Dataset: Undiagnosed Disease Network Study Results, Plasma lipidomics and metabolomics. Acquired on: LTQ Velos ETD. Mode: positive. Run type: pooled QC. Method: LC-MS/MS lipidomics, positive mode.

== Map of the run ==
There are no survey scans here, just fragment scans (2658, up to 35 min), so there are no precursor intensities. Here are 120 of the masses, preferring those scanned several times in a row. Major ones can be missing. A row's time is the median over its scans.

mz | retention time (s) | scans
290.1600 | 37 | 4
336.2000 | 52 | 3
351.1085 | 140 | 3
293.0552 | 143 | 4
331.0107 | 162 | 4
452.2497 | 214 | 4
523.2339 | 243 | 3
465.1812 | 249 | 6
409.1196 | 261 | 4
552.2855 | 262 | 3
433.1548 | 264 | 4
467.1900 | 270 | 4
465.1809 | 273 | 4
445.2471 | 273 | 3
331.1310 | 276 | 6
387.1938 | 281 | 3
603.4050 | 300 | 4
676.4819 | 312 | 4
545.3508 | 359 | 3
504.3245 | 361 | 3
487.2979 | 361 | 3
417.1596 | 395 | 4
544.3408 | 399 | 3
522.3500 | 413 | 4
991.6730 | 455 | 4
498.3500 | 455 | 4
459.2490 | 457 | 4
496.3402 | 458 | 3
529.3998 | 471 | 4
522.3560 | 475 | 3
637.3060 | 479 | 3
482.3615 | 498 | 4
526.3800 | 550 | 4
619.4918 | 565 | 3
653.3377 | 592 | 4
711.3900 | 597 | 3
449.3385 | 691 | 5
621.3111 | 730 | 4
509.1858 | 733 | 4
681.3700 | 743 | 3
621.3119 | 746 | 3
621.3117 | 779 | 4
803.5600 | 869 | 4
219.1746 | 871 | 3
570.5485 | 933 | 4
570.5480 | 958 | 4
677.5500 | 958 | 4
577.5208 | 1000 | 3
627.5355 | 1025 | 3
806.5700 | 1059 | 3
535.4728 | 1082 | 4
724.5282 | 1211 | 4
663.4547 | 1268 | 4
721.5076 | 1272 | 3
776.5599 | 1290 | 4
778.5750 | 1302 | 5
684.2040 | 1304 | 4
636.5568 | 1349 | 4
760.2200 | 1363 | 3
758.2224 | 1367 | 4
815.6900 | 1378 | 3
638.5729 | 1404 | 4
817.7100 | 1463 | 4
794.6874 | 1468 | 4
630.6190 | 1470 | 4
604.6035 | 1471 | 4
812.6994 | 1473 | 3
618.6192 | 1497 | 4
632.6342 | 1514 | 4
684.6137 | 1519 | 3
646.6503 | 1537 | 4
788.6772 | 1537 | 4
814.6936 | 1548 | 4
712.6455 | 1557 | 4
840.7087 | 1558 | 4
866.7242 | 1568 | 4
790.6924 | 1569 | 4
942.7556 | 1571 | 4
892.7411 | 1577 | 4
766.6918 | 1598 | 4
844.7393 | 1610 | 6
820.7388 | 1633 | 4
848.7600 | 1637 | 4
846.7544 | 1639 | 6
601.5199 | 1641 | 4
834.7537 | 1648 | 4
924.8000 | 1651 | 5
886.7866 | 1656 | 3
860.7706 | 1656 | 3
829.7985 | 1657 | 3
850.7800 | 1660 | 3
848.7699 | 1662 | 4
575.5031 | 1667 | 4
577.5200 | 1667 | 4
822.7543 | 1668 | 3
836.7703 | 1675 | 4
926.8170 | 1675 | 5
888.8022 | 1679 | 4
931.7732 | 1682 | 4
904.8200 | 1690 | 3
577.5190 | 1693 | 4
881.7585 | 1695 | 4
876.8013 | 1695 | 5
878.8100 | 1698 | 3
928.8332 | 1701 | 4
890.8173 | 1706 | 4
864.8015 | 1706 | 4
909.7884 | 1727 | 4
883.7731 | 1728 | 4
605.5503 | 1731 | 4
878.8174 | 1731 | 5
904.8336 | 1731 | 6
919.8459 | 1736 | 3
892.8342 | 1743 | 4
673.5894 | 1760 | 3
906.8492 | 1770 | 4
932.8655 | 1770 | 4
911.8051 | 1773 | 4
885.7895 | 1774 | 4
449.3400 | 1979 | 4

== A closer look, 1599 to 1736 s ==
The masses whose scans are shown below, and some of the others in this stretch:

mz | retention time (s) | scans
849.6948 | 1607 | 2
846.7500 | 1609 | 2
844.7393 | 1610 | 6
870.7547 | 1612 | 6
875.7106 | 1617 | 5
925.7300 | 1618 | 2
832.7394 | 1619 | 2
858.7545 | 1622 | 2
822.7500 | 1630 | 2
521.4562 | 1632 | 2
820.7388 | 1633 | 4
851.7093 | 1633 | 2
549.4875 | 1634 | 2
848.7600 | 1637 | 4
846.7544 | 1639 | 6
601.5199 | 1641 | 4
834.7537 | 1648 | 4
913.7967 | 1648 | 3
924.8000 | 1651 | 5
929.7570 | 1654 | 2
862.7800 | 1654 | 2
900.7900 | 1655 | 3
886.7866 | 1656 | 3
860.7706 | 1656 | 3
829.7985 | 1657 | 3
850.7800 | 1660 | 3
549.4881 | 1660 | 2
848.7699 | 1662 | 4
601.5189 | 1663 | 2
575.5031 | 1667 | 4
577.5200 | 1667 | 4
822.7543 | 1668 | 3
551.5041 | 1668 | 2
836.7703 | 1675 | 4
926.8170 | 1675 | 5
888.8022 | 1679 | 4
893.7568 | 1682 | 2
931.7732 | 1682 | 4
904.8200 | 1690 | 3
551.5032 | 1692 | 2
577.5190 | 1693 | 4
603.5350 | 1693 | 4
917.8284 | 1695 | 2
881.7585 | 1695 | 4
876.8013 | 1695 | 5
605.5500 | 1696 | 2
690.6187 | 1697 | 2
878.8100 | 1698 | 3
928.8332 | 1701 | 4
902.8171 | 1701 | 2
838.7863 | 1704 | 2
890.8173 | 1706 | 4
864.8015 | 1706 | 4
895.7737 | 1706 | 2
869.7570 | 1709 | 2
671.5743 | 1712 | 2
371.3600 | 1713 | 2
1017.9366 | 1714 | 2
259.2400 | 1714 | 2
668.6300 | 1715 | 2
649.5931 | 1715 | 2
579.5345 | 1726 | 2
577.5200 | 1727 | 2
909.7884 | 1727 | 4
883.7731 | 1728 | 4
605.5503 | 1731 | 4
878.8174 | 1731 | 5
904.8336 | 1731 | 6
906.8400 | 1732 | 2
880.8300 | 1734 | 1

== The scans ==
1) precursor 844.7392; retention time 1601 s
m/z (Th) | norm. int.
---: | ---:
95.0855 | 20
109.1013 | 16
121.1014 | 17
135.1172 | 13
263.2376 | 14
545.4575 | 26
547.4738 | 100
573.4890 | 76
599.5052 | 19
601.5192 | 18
triacylglycerol; TG 50:4; C53H94O6; [M+NH4]+. Only the total of carbons and double bonds is known.
Peaks: 601.5192 = C39H69O4+ | 599.5052 = C39H67O4+ | 573.4890 = C37H65O4+ | 547.4738 = C35H63O4+ | 545.4575 = C35H61O4+ | 263.2376 = C18H31O+ | 135.1172 = C10H15+ | 121.1014 = C9H13+ | 109.1013 = C8H13+ | 95.0855 = C7H11+

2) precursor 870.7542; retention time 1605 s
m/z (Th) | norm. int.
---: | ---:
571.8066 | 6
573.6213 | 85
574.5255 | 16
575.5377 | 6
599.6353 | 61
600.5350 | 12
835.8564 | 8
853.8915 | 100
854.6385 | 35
Composition C55H100NO6+; not identified further. This scan alone may not settle the call.
Peaks: 600.5350 = C39H70NO3+

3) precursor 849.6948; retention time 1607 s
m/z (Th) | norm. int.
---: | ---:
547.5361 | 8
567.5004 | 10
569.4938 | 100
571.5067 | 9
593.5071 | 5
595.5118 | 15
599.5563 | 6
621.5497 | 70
Comes out with scan 1, and the two masses fit one molecule, C53H94O6, as [M+NH4]+ there and [M+Na]+ here. The ion is then C53H94NaO6+.
Peaks: 595.5118 = C40H67O3+ | 571.5067 = C36H68NaO3+ | 567.5004 = C35H67O5+

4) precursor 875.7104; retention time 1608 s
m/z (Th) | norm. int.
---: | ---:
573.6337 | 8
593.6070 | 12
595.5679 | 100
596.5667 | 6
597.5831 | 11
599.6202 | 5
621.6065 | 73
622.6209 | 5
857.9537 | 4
Best ion formula, uncertain: C55H96NaO6+.
Peaks: 597.5831 = C38H77O4+ | 595.5679 = C38H75O4+ | 573.6337 = C41H81+

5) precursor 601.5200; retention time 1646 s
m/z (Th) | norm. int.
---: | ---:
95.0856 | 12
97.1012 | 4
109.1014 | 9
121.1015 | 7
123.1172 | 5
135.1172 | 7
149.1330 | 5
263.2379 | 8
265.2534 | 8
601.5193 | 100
Best ion formula, uncertain: C39H69O4+.
Peaks: 601.5193 = C39H69O4+ precursor | 265.2534 = C18H33O+ | 263.2379 = C18H31O+ | 149.1330 = C11H17+ | 135.1172 = C10H15+ | 123.1172 = C9H15+ | 121.1015 = C9H13+ | 109.1014 = C8H13+ | 97.1012 = C7H13+ | 95.0856 = C7H11+

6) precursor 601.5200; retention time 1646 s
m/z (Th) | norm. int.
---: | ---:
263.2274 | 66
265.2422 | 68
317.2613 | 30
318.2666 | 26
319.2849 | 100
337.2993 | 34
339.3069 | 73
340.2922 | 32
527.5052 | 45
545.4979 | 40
Best ion formula, uncertain: C39H69O4+.

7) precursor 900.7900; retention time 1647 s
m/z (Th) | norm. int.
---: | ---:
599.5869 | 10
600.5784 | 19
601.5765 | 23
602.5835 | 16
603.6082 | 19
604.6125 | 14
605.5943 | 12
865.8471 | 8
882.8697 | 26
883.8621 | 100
Best ion formula, uncertain: C57H104NO6+. The selected precursor is its M+2 isotope peak.

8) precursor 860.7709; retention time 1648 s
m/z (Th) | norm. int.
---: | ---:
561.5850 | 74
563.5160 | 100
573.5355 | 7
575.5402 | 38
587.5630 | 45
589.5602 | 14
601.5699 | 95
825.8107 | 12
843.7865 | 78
Best ion formula, uncertain: C54H102NO6+.

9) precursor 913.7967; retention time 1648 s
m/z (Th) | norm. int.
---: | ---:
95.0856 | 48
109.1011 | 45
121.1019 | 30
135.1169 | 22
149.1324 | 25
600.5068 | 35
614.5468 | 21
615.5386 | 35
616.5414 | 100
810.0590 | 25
Best ion formula, uncertain: C57H105N2O6+. Another ion of the same compound would help confirm this.
Peaks: 615.5386 = C40H71O4+ | 149.1324 = C11H17+ | 135.1169 = C10H15+ | 121.1019 = C9H13+ | 109.1011 = C8H13+ | 95.0856 = C7H11+

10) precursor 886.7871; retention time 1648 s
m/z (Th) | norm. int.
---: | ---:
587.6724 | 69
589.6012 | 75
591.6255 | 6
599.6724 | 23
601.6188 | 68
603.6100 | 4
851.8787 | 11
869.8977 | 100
Best ion formula, uncertain: C56H104NO6+. This scan alone may not settle the call.

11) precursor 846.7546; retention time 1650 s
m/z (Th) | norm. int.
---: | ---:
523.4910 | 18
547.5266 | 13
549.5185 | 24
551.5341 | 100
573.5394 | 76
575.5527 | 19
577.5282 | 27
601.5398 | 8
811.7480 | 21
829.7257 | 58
Composition C53H100NO6+; not identified further. This scan alone may not settle the call. Much of the strong signal is not assigned to this ion.

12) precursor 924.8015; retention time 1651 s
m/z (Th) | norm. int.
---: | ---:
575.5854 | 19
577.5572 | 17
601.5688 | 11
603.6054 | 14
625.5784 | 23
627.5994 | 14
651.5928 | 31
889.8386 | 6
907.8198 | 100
Composition C59H106NO6+; not identified further. This scan alone may not settle the call.

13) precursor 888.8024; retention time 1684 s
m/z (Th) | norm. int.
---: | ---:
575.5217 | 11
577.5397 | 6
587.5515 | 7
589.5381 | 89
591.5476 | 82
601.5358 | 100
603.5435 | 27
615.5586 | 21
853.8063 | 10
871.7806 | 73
Composition C56H106NO6+; not identified further. This scan alone may not settle the call.

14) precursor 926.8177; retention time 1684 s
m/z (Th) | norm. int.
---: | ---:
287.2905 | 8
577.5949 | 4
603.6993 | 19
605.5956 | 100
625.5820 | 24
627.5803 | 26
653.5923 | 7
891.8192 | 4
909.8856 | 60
Best ion formula, uncertain: C59H108NO6+.

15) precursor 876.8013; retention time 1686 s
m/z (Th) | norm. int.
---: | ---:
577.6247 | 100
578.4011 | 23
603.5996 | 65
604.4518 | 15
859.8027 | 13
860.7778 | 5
Composition C55H106NO6+; not identified further. This scan alone may not settle the call.

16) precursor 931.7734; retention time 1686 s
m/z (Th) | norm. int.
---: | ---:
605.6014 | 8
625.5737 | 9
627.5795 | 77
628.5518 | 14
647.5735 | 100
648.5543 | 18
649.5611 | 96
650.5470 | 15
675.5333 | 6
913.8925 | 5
Composition C59H104NaO6+; not identified further. This scan alone may not settle the call.

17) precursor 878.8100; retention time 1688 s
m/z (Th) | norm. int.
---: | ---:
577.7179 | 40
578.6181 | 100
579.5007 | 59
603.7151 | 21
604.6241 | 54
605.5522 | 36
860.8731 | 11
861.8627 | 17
Best ion formula, uncertain: C55H106NO6+. The selected precursor is its M+2 isotope peak.

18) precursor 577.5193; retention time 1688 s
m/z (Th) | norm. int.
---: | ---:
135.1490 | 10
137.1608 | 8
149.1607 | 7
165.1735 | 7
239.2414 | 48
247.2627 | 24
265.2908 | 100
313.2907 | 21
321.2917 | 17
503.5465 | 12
Best ion formula, uncertain: C37H69O4+.

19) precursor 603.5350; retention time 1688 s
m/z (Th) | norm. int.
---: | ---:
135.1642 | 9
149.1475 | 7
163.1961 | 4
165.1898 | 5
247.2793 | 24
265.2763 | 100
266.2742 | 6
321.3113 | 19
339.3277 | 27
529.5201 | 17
Best ion formula, uncertain: C39H71O4+.

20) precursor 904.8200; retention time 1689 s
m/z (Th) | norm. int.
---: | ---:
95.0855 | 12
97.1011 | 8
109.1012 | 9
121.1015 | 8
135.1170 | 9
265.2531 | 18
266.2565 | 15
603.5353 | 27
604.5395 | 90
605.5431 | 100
Best ion formula, uncertain: C57H108NO6+. The selected precursor is its M+2 isotope peak.

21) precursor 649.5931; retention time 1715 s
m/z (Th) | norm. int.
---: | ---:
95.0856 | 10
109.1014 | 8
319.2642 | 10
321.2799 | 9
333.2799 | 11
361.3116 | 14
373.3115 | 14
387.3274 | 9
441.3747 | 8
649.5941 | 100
Best ion formula, uncertain: C45H77O2+.
Peaks: 649.5941 = C45H77O2+ precursor | 441.3747 = C30H49O2+ | 387.3274 = C26H43O2+ | 373.3115 = C25H41O2+ | 361.3116 = C24H41O2+ | 333.2799 = C22H37O2+ | 321.2799 = C21H37O2+ | 319.2642 = C21H35O2+ | 109.1014 = C8H13+ | 95.0856 = C7H11+

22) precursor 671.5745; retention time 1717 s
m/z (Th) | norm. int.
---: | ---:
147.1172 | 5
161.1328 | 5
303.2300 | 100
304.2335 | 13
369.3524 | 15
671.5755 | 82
Tentatively the lipid CE 18:2 (C45H76O2, [M+Na]+).
Peaks: 671.5755 = C45H76NaO2+ precursor | 369.3524 = C27H45+ | 303.2300 = C18H32NaO2+ | 161.1328 = C12H17+ | 147.1172 = C11H15+

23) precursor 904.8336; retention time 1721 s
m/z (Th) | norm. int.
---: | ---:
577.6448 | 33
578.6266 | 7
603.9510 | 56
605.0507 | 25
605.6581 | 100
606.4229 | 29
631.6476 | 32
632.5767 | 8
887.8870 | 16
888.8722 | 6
Likely formula C57H106O6 ([M+NH4]+, ion C57H110NO6+).

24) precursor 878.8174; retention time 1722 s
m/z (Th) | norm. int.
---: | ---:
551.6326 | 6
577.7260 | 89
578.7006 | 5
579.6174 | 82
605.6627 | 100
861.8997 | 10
Composition C55H108NO6+; not identified further. This scan alone may not settle the call.

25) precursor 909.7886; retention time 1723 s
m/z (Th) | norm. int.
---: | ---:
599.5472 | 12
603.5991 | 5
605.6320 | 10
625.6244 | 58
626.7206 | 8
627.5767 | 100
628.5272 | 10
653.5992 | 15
Comes out with scan 23, and the two masses fit one molecule, C57H106O6, as [M+NH4]+ there and [M+Na]+ here. The ion is then C57H106NaO6+.

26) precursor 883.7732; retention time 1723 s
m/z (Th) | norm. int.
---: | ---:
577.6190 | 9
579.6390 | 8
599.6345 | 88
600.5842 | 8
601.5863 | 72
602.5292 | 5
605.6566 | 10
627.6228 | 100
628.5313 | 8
Composition C55H104NaO6+; not identified further. This scan alone may not settle the call.

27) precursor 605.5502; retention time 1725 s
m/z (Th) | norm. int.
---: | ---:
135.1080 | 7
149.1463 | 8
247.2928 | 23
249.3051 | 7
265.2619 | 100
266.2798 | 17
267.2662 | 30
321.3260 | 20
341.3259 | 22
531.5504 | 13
Composition C39H73O4+; not identified further. This scan alone may not settle the call.

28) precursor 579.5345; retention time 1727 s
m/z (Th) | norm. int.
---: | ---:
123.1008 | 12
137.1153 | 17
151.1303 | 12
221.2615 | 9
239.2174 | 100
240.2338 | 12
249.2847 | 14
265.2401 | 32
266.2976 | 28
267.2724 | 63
Composition C37H71O4+; not identified further. This scan alone may not settle the call.

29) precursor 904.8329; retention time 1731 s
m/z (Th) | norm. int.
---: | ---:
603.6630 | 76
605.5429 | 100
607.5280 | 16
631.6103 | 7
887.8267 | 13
Composition C57H110NO6+; not identified further. This scan alone may not settle the call.

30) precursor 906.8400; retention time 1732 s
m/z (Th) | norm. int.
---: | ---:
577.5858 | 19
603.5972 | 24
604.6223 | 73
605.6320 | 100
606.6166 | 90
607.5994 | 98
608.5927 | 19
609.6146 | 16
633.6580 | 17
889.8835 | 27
Composition C57H110NO6+; not identified further. The selected precursor is its M+2 isotope peak.

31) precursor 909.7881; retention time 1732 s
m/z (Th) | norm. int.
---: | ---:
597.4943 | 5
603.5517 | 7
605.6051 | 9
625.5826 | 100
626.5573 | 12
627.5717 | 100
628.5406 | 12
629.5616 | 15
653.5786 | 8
Elutes with scan 23, and together they fit one molecule, C57H106O6, as [M+NH4]+ there and [M+Na]+ here. That would make the ion C57H106NaO6+.

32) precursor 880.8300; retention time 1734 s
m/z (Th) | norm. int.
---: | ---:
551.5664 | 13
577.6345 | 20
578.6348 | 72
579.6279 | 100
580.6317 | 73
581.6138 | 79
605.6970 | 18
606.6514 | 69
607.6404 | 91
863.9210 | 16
Best ion formula, uncertain: C55H110NO6+. This scan alone may not settle the call.

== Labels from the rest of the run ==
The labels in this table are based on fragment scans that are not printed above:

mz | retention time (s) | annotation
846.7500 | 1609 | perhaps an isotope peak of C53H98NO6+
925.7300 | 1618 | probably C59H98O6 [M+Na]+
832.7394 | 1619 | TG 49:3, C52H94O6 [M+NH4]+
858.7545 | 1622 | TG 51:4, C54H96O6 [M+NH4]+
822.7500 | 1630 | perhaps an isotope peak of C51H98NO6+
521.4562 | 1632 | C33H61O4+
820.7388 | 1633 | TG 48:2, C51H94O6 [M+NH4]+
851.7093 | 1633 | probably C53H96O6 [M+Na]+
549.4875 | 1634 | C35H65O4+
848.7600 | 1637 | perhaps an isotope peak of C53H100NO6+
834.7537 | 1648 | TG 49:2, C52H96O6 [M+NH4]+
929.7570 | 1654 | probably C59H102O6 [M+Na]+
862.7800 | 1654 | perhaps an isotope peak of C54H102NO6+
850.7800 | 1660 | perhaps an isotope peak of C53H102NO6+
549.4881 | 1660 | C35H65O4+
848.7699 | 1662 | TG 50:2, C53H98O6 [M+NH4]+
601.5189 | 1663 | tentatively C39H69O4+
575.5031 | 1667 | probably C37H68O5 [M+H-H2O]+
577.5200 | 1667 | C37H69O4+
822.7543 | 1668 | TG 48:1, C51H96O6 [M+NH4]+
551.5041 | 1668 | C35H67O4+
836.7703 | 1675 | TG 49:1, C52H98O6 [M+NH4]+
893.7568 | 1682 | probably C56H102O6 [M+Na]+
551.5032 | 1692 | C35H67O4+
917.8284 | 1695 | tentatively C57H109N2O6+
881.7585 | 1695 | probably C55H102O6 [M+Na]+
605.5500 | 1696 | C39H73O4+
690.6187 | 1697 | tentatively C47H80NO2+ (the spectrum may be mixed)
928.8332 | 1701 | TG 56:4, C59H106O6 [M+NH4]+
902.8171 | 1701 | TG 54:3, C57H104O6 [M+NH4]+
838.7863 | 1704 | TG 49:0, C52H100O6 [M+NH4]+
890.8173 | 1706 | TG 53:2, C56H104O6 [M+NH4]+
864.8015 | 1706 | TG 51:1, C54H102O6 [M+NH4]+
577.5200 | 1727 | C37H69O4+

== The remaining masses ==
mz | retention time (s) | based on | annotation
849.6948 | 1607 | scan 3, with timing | probably [M+Na]+ of the molecule that gives 844.7393 (TG 50:4)
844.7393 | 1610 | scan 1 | TG 50:4, C53H94O6 [M+NH4]+
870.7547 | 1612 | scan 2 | probably C55H100NO6+
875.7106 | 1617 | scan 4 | tentatively C55H96NaO6+
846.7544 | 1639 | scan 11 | probably C53H100NO6+ (the spectrum may be mixed)
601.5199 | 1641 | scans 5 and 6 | tentatively C39H69O4+
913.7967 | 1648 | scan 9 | tentatively C57H105N2O6+
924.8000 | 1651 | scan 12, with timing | probably [M+NH4]+ of the molecule that gives 929.7570 (C59H102O6)
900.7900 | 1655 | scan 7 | perhaps an isotope peak of C57H104NO6+
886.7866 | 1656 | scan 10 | tentatively C56H104NO6+
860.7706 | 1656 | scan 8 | tentatively C54H102NO6+
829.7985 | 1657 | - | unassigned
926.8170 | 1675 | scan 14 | tentatively C59H108NO6+
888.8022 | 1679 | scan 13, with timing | probably [M+NH4]+ of the molecule that gives 893.7568 (C56H102O6)
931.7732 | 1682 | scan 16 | probably C59H104NaO6+
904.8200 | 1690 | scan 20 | perhaps an isotope peak of C57H108NO6+
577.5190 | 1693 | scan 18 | tentatively C37H69O4+
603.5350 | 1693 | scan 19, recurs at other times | tentatively C39H71O4+ (perhaps background, or a peak's tail)
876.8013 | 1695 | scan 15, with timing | probably [M+NH4]+ of the molecule that gives 881.7585 (C55H102O6)
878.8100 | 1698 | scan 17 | perhaps an isotope peak of C55H106NO6+
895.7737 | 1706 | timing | probably [M+Na]+ of the molecule that gives 890.8173 (TG 53:2)
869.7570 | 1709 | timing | probably [M+Na]+ of the molecule that gives 864.8015 (TG 51:1)
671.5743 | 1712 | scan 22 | tentatively CE 18:2, C45H76O2 [M+Na]+
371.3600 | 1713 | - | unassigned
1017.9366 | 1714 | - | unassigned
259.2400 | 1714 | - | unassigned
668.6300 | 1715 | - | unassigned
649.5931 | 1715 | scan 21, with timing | probably [M+H]+ of the molecule that gives 671.5743 (tentatively CE 18:2)
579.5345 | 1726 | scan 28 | probably C37H71O4+
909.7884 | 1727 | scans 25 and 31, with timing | probably [M+Na]+ of the molecule that gives 904.8336 (C57H106O6)
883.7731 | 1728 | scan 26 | probably C55H104NaO6+
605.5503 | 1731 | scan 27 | probably C39H73O4+
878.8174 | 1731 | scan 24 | probably C55H108NO6+
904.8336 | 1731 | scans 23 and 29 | probably C57H106O6 [M+NH4]+
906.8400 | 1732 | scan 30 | perhaps an isotope peak of C57H110NO6+
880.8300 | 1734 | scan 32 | tentatively C55H110NO6+

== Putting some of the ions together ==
- At 1610 s, 2 masses probably come from one molecule, TG 50:4 (C53H94O6): 844.7393 [M+NH4]+ and 849.6948 [M+Na]+.
- At 1654 s, 2 masses probably come from one molecule, C59H102O6: 929.7570 [M+Na]+ and 924.8000 [M+NH4]+.
- At 1682 s, 2 masses probably come from one molecule, C56H102O6: 893.7568 [M+Na]+ and 888.8022 [M+NH4]+.
- At 1695 s, 2 masses probably come from one molecule, C55H102O6: 881.7585 [M+Na]+ and 876.8013 [M+NH4]+.
- At 1706 s, 2 masses probably come from one molecule, TG 53:2 (C56H104O6): 890.8173 [M+NH4]+ and 895.7737 [M+Na]+.
- At 1706 s, 2 masses probably come from one molecule, TG 51:1 (C54H102O6): 864.8015 [M+NH4]+ and 869.7570 [M+Na]+.
- At 1712 s, 2 masses probably come from one molecule, tentatively CE 18:2 (C45H76O2): 671.5743 [M+Na]+ and 649.5931 [M+H]+.
- At 1731 s, 2 masses probably come from one molecule, C57H106O6: 904.8336 [M+NH4]+ and 909.7884 [M+Na]+.